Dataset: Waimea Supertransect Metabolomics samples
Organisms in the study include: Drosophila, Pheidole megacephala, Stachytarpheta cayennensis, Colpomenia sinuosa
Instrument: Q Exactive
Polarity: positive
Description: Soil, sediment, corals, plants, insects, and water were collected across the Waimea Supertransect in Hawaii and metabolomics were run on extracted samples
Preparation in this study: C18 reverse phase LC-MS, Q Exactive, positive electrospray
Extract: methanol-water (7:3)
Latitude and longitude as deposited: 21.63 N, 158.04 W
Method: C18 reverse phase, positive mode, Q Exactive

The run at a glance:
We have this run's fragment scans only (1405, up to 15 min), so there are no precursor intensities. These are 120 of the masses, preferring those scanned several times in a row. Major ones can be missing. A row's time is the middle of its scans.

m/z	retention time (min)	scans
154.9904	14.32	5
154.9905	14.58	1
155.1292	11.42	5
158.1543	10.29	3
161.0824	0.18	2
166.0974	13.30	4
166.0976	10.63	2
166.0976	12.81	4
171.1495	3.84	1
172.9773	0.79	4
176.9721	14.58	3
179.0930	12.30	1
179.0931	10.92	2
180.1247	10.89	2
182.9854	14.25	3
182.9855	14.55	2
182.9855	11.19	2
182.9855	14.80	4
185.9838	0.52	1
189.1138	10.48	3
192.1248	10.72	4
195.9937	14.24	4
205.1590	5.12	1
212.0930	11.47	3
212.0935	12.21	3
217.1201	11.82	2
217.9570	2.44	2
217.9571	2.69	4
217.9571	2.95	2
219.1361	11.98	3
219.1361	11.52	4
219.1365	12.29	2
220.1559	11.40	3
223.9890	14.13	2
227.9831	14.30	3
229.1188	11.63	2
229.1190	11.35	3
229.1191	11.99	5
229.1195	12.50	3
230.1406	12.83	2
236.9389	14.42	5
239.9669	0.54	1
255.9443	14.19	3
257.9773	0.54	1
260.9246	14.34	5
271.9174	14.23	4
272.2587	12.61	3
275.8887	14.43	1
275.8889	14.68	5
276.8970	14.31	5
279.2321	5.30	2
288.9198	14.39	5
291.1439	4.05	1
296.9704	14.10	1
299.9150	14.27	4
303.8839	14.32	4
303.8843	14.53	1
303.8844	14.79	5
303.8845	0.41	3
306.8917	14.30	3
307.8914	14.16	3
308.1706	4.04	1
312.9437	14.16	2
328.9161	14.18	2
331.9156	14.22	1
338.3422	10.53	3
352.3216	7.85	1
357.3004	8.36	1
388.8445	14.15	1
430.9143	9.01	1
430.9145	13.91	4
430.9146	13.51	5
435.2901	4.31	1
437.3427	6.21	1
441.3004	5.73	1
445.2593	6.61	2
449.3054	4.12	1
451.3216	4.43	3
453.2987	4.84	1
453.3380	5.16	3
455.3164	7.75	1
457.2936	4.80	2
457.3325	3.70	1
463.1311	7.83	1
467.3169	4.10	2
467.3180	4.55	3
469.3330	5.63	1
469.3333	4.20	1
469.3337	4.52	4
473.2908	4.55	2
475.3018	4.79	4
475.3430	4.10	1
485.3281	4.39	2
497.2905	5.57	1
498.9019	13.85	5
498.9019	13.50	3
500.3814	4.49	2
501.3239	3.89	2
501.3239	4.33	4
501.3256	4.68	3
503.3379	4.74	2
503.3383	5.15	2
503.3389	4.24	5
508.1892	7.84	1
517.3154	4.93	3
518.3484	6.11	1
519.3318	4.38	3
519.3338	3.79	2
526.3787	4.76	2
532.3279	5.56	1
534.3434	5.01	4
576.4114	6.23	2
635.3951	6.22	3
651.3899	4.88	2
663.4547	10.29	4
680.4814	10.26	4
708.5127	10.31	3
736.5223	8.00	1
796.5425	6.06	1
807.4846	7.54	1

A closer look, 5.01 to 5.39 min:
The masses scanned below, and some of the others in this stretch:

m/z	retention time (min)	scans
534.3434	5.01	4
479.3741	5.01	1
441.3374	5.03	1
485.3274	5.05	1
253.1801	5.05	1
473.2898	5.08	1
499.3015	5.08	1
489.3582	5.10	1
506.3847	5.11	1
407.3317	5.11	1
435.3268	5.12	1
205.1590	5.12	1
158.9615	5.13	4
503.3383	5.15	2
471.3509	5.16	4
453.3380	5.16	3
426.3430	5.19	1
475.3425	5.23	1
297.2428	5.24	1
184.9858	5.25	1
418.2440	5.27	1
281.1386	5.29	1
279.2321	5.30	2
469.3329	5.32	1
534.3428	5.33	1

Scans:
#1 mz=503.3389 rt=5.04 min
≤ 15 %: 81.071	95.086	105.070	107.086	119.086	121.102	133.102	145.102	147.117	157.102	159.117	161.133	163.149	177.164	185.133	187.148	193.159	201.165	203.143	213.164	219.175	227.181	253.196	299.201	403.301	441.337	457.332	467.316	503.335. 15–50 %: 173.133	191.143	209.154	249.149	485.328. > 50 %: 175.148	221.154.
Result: C30H47O6+; most likely C30H46O6 as [M+H]+. No structure assigned. Confidence 0.82.
Annotated peaks: 81.071: C6H9+; 95.086: C7H11+; 105.070: C8H9+; 107.086: C8H11+; 119.086: C9H11+; 121.102: C9H13+; 133.102: C10H13+; 145.102: C11H13+; 147.117: C11H15+; 157.102: C12H13+; 159.117: C12H15+; 161.133: C12H17+; 163.149: C12H19+; 173.133: C13H17+; 175.148: C13H19+; 177.164: C13H21+; 185.133: C14H17+; 187.148: C14H19+; 191.143: C13H19O+; 193.159: C13H21O+; 201.165: C15H21+; 203.143: C14H19O+; 209.154: C13H21O2+; 213.164: C16H21+; 219.175: C15H23O+; 221.154: C14H21O2+; 227.181: C17H23+; 249.149: C15H21O3+; 253.196: C19H25+; 299.201: C20H27O2+; 403.301: C29H39O+; 441.337: C29H45O3+ loss of CH2O3; 457.332: C29H45O4+ loss of CH2O2; 467.316: C30H43O4+ loss of 2 H2O; 485.328: C30H45O5+ loss of H2O; 503.335: C30H47O6+ precursor
Ranked candidates for C30H46O6 [M+H]+: ilexgeninA, CC1CCC2(C(=O)O)CCC3(C)C(=CCC4C5(C)CCC(O)C(C)(C(=O)O)C5CCC43C)C2C1(C)O, p=0.07; CC1(C(=O)O)CCC2(C)CCC3(C)C(=CC(=O)C4C5(C)C(O)C(O)C(O)C(C)(C)C5CCC43C)C2C1, p=0.07; other, p=0.86

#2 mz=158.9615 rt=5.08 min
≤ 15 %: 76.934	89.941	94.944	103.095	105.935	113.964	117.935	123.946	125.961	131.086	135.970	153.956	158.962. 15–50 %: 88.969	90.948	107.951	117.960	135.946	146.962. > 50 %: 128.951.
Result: Likely salt cluster ion. Confidence 0.80.

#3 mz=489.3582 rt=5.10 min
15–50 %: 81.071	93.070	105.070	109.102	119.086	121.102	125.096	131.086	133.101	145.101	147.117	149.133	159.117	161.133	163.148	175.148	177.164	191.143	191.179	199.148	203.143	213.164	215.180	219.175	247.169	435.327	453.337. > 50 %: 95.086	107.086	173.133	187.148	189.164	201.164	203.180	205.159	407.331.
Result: The ion is C30H49O5+. Confidence 1.00. Likely class: Prenol lipids.
Annotated peaks: 81.071: C6H9+; 93.070: C7H9+; 95.086: C7H11+; 105.070: C8H9+; 107.086: C8H11+; 109.102: C8H13+; 119.086: C9H11+; 121.102: C9H13+; 125.096: C8H13O+; 131.086: C10H11+; 133.101: C10H13+; 145.101: C11H13+; 147.117: C11H15+; 149.133: C11H17+; 159.117: C12H15+; 161.133: C12H17+; 163.148: C12H19+; 173.133: C13H17+; 175.148: C13H19+; 177.164: C13H21+; 187.148: C14H19+; 189.164: C14H21+; 191.143: C13H19O+; 191.179: C14H23+; 199.148: C15H19+; 201.164: C15H21+; 203.143: C14H19O+; 203.180: C15H23+; 205.159: C14H21O+; 213.164: C16H21+; 215.180: C16H23+; 219.175: C15H23O+; 247.169: C16H23O2+; 407.331: C29H43O+; 435.327: C30H43O2+ loss of 3 H2O; 453.337: C30H45O3+ loss of 2 H2O

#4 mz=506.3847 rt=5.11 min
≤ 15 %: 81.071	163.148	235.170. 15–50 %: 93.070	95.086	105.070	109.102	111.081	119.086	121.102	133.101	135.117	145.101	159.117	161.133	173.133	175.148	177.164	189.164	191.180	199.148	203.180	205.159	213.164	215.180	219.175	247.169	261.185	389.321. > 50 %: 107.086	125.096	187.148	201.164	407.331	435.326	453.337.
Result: The ion is C30H52NO5+. Confidence 1.00. Likely class: Prenol lipids.
Annotated peaks: 81.071: C6H9+; 93.070: C7H9+; 95.086: C7H11+; 105.070: C8H9+; 107.086: C8H11+; 109.102: C8H13+; 111.081: C7H11O+; 119.086: C9H11+; 121.102: C9H13+; 125.096: C8H13O+; 133.101: C10H13+; 135.117: C10H15+; 145.101: C11H13+; 159.117: C12H15+; 161.133: C12H17+; 163.148: C12H19+; 173.133: C13H17+; 175.148: C13H19+; 177.164: C13H21+; 187.148: C14H19+; 189.164: C14H21+; 191.180: C14H23+; 199.148: C15H19+; 201.164: C15H21+; 203.180: C15H23+; 205.159: C14H21O+; 213.164: C16H21+; 215.180: C16H23+; 219.175: C15H23O+; 235.170: C15H23O2+; 247.169: C16H23O2+; 261.185: C17H25O2+; 389.321: C29H41+; 407.331: C29H43O+; 435.326: C30H43O2+; 453.337: C30H45O3+ loss of 2 H2O + NH3

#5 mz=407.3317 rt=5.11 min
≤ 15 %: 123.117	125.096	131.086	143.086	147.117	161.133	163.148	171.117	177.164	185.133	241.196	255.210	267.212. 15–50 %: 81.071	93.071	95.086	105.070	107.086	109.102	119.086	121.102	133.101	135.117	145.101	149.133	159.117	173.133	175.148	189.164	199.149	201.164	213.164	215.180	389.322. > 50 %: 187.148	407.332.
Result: The ion is C29H43O+. Confidence 0.95. Likely class: Prenol lipids.
Annotated peaks: 81.071: C6H9+; 93.071: C7H9+; 95.086: C7H11+; 105.070: C8H9+; 107.086: C8H11+; 109.102: C8H13+; 119.086: C9H11+; 121.102: C9H13+; 123.117: C9H15+; 125.096: C8H13O+; 131.086: C10H11+; 133.101: C10H13+; 135.117: C10H15+; 143.086: C11H11+; 145.101: C11H13+; 147.117: C11H15+; 149.133: C11H17+; 159.117: C12H15+; 161.133: C12H17+; 163.148: C12H19+; 171.117: C13H15+; 173.133: C13H17+; 175.148: C13H19+; 177.164: C13H21+; 185.133: C14H17+; 187.148: C14H19+; 189.164: C14H21+; 199.149: C15H19+; 201.164: C15H21+; 213.164: C16H21+; 215.180: C16H23+; 241.196: C18H25+; 267.212: C20H27+; 389.322: C29H41+ loss of H2O; 407.332: C29H43O+ precursor

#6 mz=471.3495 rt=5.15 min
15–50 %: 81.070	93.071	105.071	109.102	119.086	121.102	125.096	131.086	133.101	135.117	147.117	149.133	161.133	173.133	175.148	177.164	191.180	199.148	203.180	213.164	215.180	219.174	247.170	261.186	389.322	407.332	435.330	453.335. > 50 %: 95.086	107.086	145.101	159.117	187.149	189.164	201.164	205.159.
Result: C30H47O4+; most likely C30H46O4 as [M+H]+. No structure assigned. Confidence 0.80.
Annotated peaks: 81.070: C6H9+; 93.071: C7H9+; 95.086: C7H11+; 105.071: C8H9+; 107.086: C8H11+; 109.102: C8H13+; 119.086: C9H11+; 121.102: C9H13+; 125.096: C8H13O+; 131.086: C10H11+; 133.101: C10H13+; 135.117: C10H15+; 145.101: C11H13+; 147.117: C11H15+; 149.133: C11H17+; 159.117: C12H15+; 161.133: C12H17+; 173.133: C13H17+; 175.148: C13H19+; 177.164: C13H21+; 187.149: C14H19+; 189.164: C14H21+; 191.180: C14H23+; 199.148: C15H19+; 201.164: C15H21+; 203.180: C15H23+; 205.159: C14H21O+; 213.164: C16H21+; 215.180: C16H23+; 247.170: C16H23O2+; 261.186: C17H25O2+; 389.322: C29H41+; 407.332: C29H43O+ loss of CH2O2 + H2O
Ranked candidates: CC1(C)CCC2(C(=O)O)CCC3(C)C(=CCC4C5(C)CCC(=O)C(C)(CO)C5CCC43C)C2C1 as [M+H]+, p=0.04; C=C(C)C1CCC2(C(=O)O)CCC3(C)C(CCC4C5(C)CCC(=O)C(C)(C)C5C(O)CC43C)C12 as [M+H]+, p=0.04; Asiatic Acid, CC1CCC2(C(=O)O)CCC3(C)C(=CCC4C5(C)CC(O)C(O)C(C)(CO)C5CCC43C)C2C1C as [M+H-H2O]+, p=0.03; other, p=0.89

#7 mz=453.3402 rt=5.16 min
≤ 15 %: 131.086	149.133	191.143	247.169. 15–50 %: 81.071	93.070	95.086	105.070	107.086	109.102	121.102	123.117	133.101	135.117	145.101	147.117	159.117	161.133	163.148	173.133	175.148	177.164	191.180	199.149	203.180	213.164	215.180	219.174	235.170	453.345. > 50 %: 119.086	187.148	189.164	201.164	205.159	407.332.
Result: Formula candidates: C27H49O3S+ 0.89. If C27H49O3S+: fragment formulas: 235.170 C15H23O2+, 219.174 C15H23O+, 215.180 C16H23+, 213.164 C16H21+, 205.159 C14H21O+, 203.180 C15H23+, 201.164 C15H21+, 199.149 C15H19+, 191.180 C14H23+, 191.143 C13H19O+, 189.164 C14H21+, 187.148 C14H19+, 177.164 C13H21+, 175.148 C13H19+, 173.133 C13H17+, 163.148 C12H19+, 161.133 C12H17+, 159.117 C12H15+, 149.133 C11H17+, 147.117 C11H15+, 145.101 C11H13+, 135.117 C10H15+, 133.101 C10H13+, 131.086 C10H11+, 123.117 C9H15+, 121.102 C9H13+, 119.086 C9H11+, 109.102 C8H13+, 107.086 C8H11+, 105.070 C8H9+, 95.086 C7H11+, 93.070 C7H9+, 81.071 C6H9+. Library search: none.

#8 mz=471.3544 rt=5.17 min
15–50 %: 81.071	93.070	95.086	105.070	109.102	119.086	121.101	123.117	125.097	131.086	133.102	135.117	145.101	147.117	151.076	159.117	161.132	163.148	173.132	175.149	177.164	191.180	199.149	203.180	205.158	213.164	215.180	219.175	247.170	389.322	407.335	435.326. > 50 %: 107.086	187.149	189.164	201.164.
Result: Formula candidates: C24H47N4O5+ 0.84. The first would be C24H46N4O5 as [M+H]+. If C24H47N4O5+: fragment formulas: 247.170 C16H23O2+, 219.175 C15H23O+, 215.180 C16H23+, 213.164 C16H21+, 203.180 C15H23+, 201.164 C15H21+, 199.149 C15H19+, 191.180 C14H23+, 189.164 C14H21+, 187.149 C14H19+, 177.164 C13H21+, 175.149 C13H19+, 173.132 C13H17+, 163.148 C12H19+, 161.132 C12H17+, 159.117 C12H15+, 151.076 C9H11O2+, 147.117 C11H15+, 145.101 C11H13+, 135.117 C10H15+, 133.102 C10H13+, 131.086 C10H11+, 125.097 C8H13O+, 123.117 C9H15+, 121.101 C9H13+, 119.086 C9H11+, 109.102 C8H13+, 107.086 C8H11+, 105.070 C8H9+, 95.086 C7H11+, 93.070 C7H9+, 81.071 C6H9+. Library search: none.

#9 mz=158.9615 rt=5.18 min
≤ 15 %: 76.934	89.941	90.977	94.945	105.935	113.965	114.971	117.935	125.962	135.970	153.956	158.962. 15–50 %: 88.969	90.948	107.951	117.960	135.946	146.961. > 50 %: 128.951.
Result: Likely salt cluster ion. Confidence 0.80.

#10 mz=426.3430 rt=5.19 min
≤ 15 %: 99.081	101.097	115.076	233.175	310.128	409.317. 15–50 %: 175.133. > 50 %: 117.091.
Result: C21H48NO7+; most likely C21H44O7 as [M+NH4]+. No structure assigned. Confidence 0.99. Likely class: Organooxygen compounds.
Annotated peaks: 99.081: C6H11O+; 101.097: C6H13O+; 115.076: C6H11O2+; 117.091: C6H13O2+; 175.133: C9H19O3+; 409.317: C21H45O7+ loss of NH3
Ranked candidates for C21H44O7 [M+NH4]+: CC(O)COC(C)COC(C)COC(C)COC(C)COC(C)COC(C)C (in silico), p=0.14; CC(C)OC(C)COC(C)COC(C)COC(C)COC(C)COC(C)CO, p=0.06; CCCOCC(C)OCC(C)OCC(C)OCC(C)OCC(C)OCC(C)O (in silico), p=0.05; CCCOC(C)COC(C)COC(C)COC(C)COC(C)COC(C)CO (in silico), p=0.03; other, p=0.72

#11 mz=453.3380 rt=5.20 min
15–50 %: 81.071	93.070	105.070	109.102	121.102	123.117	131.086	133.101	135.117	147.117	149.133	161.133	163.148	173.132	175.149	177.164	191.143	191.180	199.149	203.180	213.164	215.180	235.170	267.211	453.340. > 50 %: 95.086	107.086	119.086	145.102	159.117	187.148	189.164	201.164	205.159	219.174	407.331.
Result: The ion is C30H45O3+. Confidence 1.00. Likely class: Prenol lipids.
Annotated peaks: 81.071: C6H9+; 93.070: C7H9+; 95.086: C7H11+; 105.070: C8H9+; 107.086: C8H11+; 109.102: C8H13+; 119.086: C9H11+; 121.102: C9H13+; 123.117: C9H15+; 131.086: C10H11+; 133.101: C10H13+; 135.117: C10H15+; 145.102: C11H13+; 147.117: C11H15+; 149.133: C11H17+; 159.117: C12H15+; 161.133: C12H17+; 163.148: C12H19+; 173.132: C13H17+; 175.149: C13H19+; 177.164: C13H21+; 187.148: C14H19+; 189.164: C14H21+; 191.143: C13H19O+; 191.180: C14H23+; 199.149: C15H19+; 201.164: C15H21+; 203.180: C15H23+; 205.159: C14H21O+; 213.164: C16H21+; 215.180: C16H23+; 219.174: C15H23O+; 235.170: C15H23O2+; 267.211: C20H27+; 407.331: C29H43O+ loss of CH2O2; 453.340: C30H45O3+ precursor

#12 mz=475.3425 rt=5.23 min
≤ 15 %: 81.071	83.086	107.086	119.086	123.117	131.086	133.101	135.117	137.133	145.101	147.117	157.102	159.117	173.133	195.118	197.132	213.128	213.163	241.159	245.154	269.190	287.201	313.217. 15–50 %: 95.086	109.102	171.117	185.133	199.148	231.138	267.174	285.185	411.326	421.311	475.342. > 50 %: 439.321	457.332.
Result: The ion is C29H47O5+. Confidence 0.95.
Annotated peaks: 81.071: C6H9+; 83.086: C6H11+; 95.086: C7H11+; 107.086: C8H11+; 109.102: C8H13+; 119.086: C9H11+; 123.117: C9H15+; 131.086: C10H11+; 133.101: C10H13+; 135.117: C10H15+; 137.133: C10H17+; 145.101: C11H13+; 147.117: C11H15+; 157.102: C12H13+; 159.117: C12H15+; 171.117: C13H15+; 173.133: C13H17+; 185.133: C14H17+; 195.118: C15H15+; 197.132: C15H17+; 199.148: C15H19+; 213.128: C15H17O+; 231.138: C15H19O2+; 245.154: C16H21O2+; 269.190: C19H25O+; 285.185: C19H25O2+; 287.201: C19H27O2+; 313.217: C21H29O2+; 411.326: C28H43O2+ loss of CH2O2 + H2O; 421.311: C29H41O2+ loss of 3 H2O; 439.321: C29H43O3+ loss of 2 H2O; 457.332: C29H45O4+ loss of H2O; 475.342: C29H47O5+ precursor

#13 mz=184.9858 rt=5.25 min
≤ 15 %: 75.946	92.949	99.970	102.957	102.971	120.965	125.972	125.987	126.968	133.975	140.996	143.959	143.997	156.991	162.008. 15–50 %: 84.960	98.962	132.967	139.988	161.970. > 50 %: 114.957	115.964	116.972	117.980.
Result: Likely inorganic or metal-containing ion. Confidence 0.80.

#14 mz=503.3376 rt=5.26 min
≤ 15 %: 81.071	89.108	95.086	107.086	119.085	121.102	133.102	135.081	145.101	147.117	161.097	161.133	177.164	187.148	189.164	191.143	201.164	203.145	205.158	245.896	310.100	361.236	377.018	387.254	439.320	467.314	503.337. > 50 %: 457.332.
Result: [M+H]+ of C30H46O6; probably Medicagenic acid, CC1(C)CCC2(C(=O)O)CCC3(C)C(=CCC4C5(C)CC(O)C(O)C(C)(C(=O)O)C5CCC43C)C2C1 or a near isomer. Confidence 0.82.
Annotated peaks: 135.081: C9H11O+; 145.101: C11H13+; 161.133: C12H17+; 177.164: C13H21+; 187.148: C14H19+; 189.164: C14H21+; 201.164: C15H21+; 203.145: C14H19O+; 205.158: C14H21O+; 387.254: C24H35O4+; 457.332: C29H45O4+ loss of CH2O2; 503.337: C30H47O6+ precursor
Ranked candidates for C30H46O6 [M+H]+: Medicagenic acid, CC1(C)CCC2(C(=O)O)CCC3(C)C(=CCC4C5(C)CC(O)C(O)C(C)(C(=O)O)C5CCC43C)C2C1, p=0.48; ilexgeninA, CC1CCC2(C(=O)O)CCC3(C)C(=CCC4C5(C)CCC(O)C(C)(C(=O)O)C5CCC43C)C2C1(C)O, p=0.25; CC1CCC2(C(=O)O)CCC3(C(=O)O)C(=CCC4C5(C)CC(O)C(O)C(C)(C)C5CCC43C)C2C1C, p=0.12; other, p=0.15

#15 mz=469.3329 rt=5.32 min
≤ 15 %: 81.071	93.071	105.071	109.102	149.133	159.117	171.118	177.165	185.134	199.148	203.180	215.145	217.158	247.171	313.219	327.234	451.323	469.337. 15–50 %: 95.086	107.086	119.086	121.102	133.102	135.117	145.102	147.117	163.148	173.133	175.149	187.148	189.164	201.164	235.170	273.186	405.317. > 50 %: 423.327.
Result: Level 3: related to the [M+H-H2O]+ ion of 3-Hydroxy-11-ursen-28,13-olide, CC1CCC23CCC4(C)C5(C)CCC6C(C)(C)C(O)CCC6(C)C5C=CC4(OC2=O)C3C1C, with +O2 (+31.9898 Da). That gives C30H45O4+. Treat the relationship as a lead only.
Annotated peaks: 81.071: C6H9+; 93.071: C7H9+; 95.086: C7H11+; 105.071: C8H9+; 107.086: C8H11+; 109.102: C8H13+; 119.086: C9H11+; 121.102: C9H13+; 133.102: C10H13+; 135.117: C10H15+; 145.102: C11H13+; 147.117: C11H15+; 149.133: C11H17+; 159.117: C12H15+; 163.148: C12H19+; 171.118: C13H15+; 173.133: C13H17+; 175.149: C13H19+; 177.165: C13H21+; 185.134: C14H17+; 187.148: C14H19+; 189.164: C14H21+; 201.164: C15H21+; 203.180: C15H23+; 235.170: C15H23O2+; 273.186: C18H25O2+; 327.234: C22H31O2+; 423.327: C29H43O2+ loss of CH2O2; 469.337: C30H45O4+ precursor

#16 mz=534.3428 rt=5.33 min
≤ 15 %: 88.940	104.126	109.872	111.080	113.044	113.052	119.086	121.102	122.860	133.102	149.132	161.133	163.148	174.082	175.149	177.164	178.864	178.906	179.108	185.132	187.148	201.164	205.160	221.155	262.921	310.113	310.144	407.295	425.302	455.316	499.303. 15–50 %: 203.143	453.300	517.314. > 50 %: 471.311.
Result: Ion formula probably C30H48NO7+. Confidence 0.86.
Annotated peaks: 119.086: C9H11+; 121.102: C9H13+; 177.164: C13H21+; 201.164: C15H21+; 203.143: C14H19O+; 205.160: C14H21O+; 453.300: C29H41O4+; 471.311: C29H43O5+ loss of CH5NO2

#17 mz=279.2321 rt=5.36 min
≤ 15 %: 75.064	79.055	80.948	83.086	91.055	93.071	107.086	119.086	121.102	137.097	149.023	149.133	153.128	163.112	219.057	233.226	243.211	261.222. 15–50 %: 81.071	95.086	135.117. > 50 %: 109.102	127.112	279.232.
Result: Ion formula probably C18H31O2+. Confidence 0.89.
Annotated peaks: 79.055: C6H7+; 81.071: C6H9+; 91.055: C7H7+; 93.071: C7H9+; 95.086: C7H11+; 107.086: C8H11+; 109.102: C8H13+; 119.086: C9H11+; 121.102: C9H13+; 127.112: C8H15O+; 135.117: C10H15+; 137.097: C9H13O+; 149.133: C11H17+; 153.128: C10H17O+; 163.112: C11H15O+; 243.211: C18H27+ loss of 2 H2O; 261.222: C18H29O+ loss of H2O; 279.232: C18H31O2+ precursor

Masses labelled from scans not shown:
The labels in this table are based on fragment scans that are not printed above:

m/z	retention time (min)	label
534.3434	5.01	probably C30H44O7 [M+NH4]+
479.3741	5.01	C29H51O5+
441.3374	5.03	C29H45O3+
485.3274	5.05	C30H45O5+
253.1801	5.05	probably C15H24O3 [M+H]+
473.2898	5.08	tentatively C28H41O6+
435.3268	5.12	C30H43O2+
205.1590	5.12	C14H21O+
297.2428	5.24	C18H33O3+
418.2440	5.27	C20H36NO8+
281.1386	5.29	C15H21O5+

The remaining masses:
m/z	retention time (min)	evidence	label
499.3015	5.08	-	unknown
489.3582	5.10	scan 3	C30H49O5+
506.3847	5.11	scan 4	C30H52NO5+
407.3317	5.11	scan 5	C29H43O+
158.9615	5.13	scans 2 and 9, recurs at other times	probably a salt cluster ion (perhaps background, or a peak's tail)
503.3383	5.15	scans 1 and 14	likely Medicagenic acid or an isomer, C30H46O6 [M+H]+
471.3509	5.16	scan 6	probably C30H46O4 [M+H]+
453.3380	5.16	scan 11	C30H45O3+
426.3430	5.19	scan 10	probably C21H44O7 [M+NH4]+
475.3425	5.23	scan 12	C29H47O5+
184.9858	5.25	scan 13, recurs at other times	probably an inorganic or metal-containing ion (perhaps background, or a peak's tail)
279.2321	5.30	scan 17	tentatively C18H31O2+
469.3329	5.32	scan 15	C30H45O4+
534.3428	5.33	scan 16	tentatively C30H48NO7+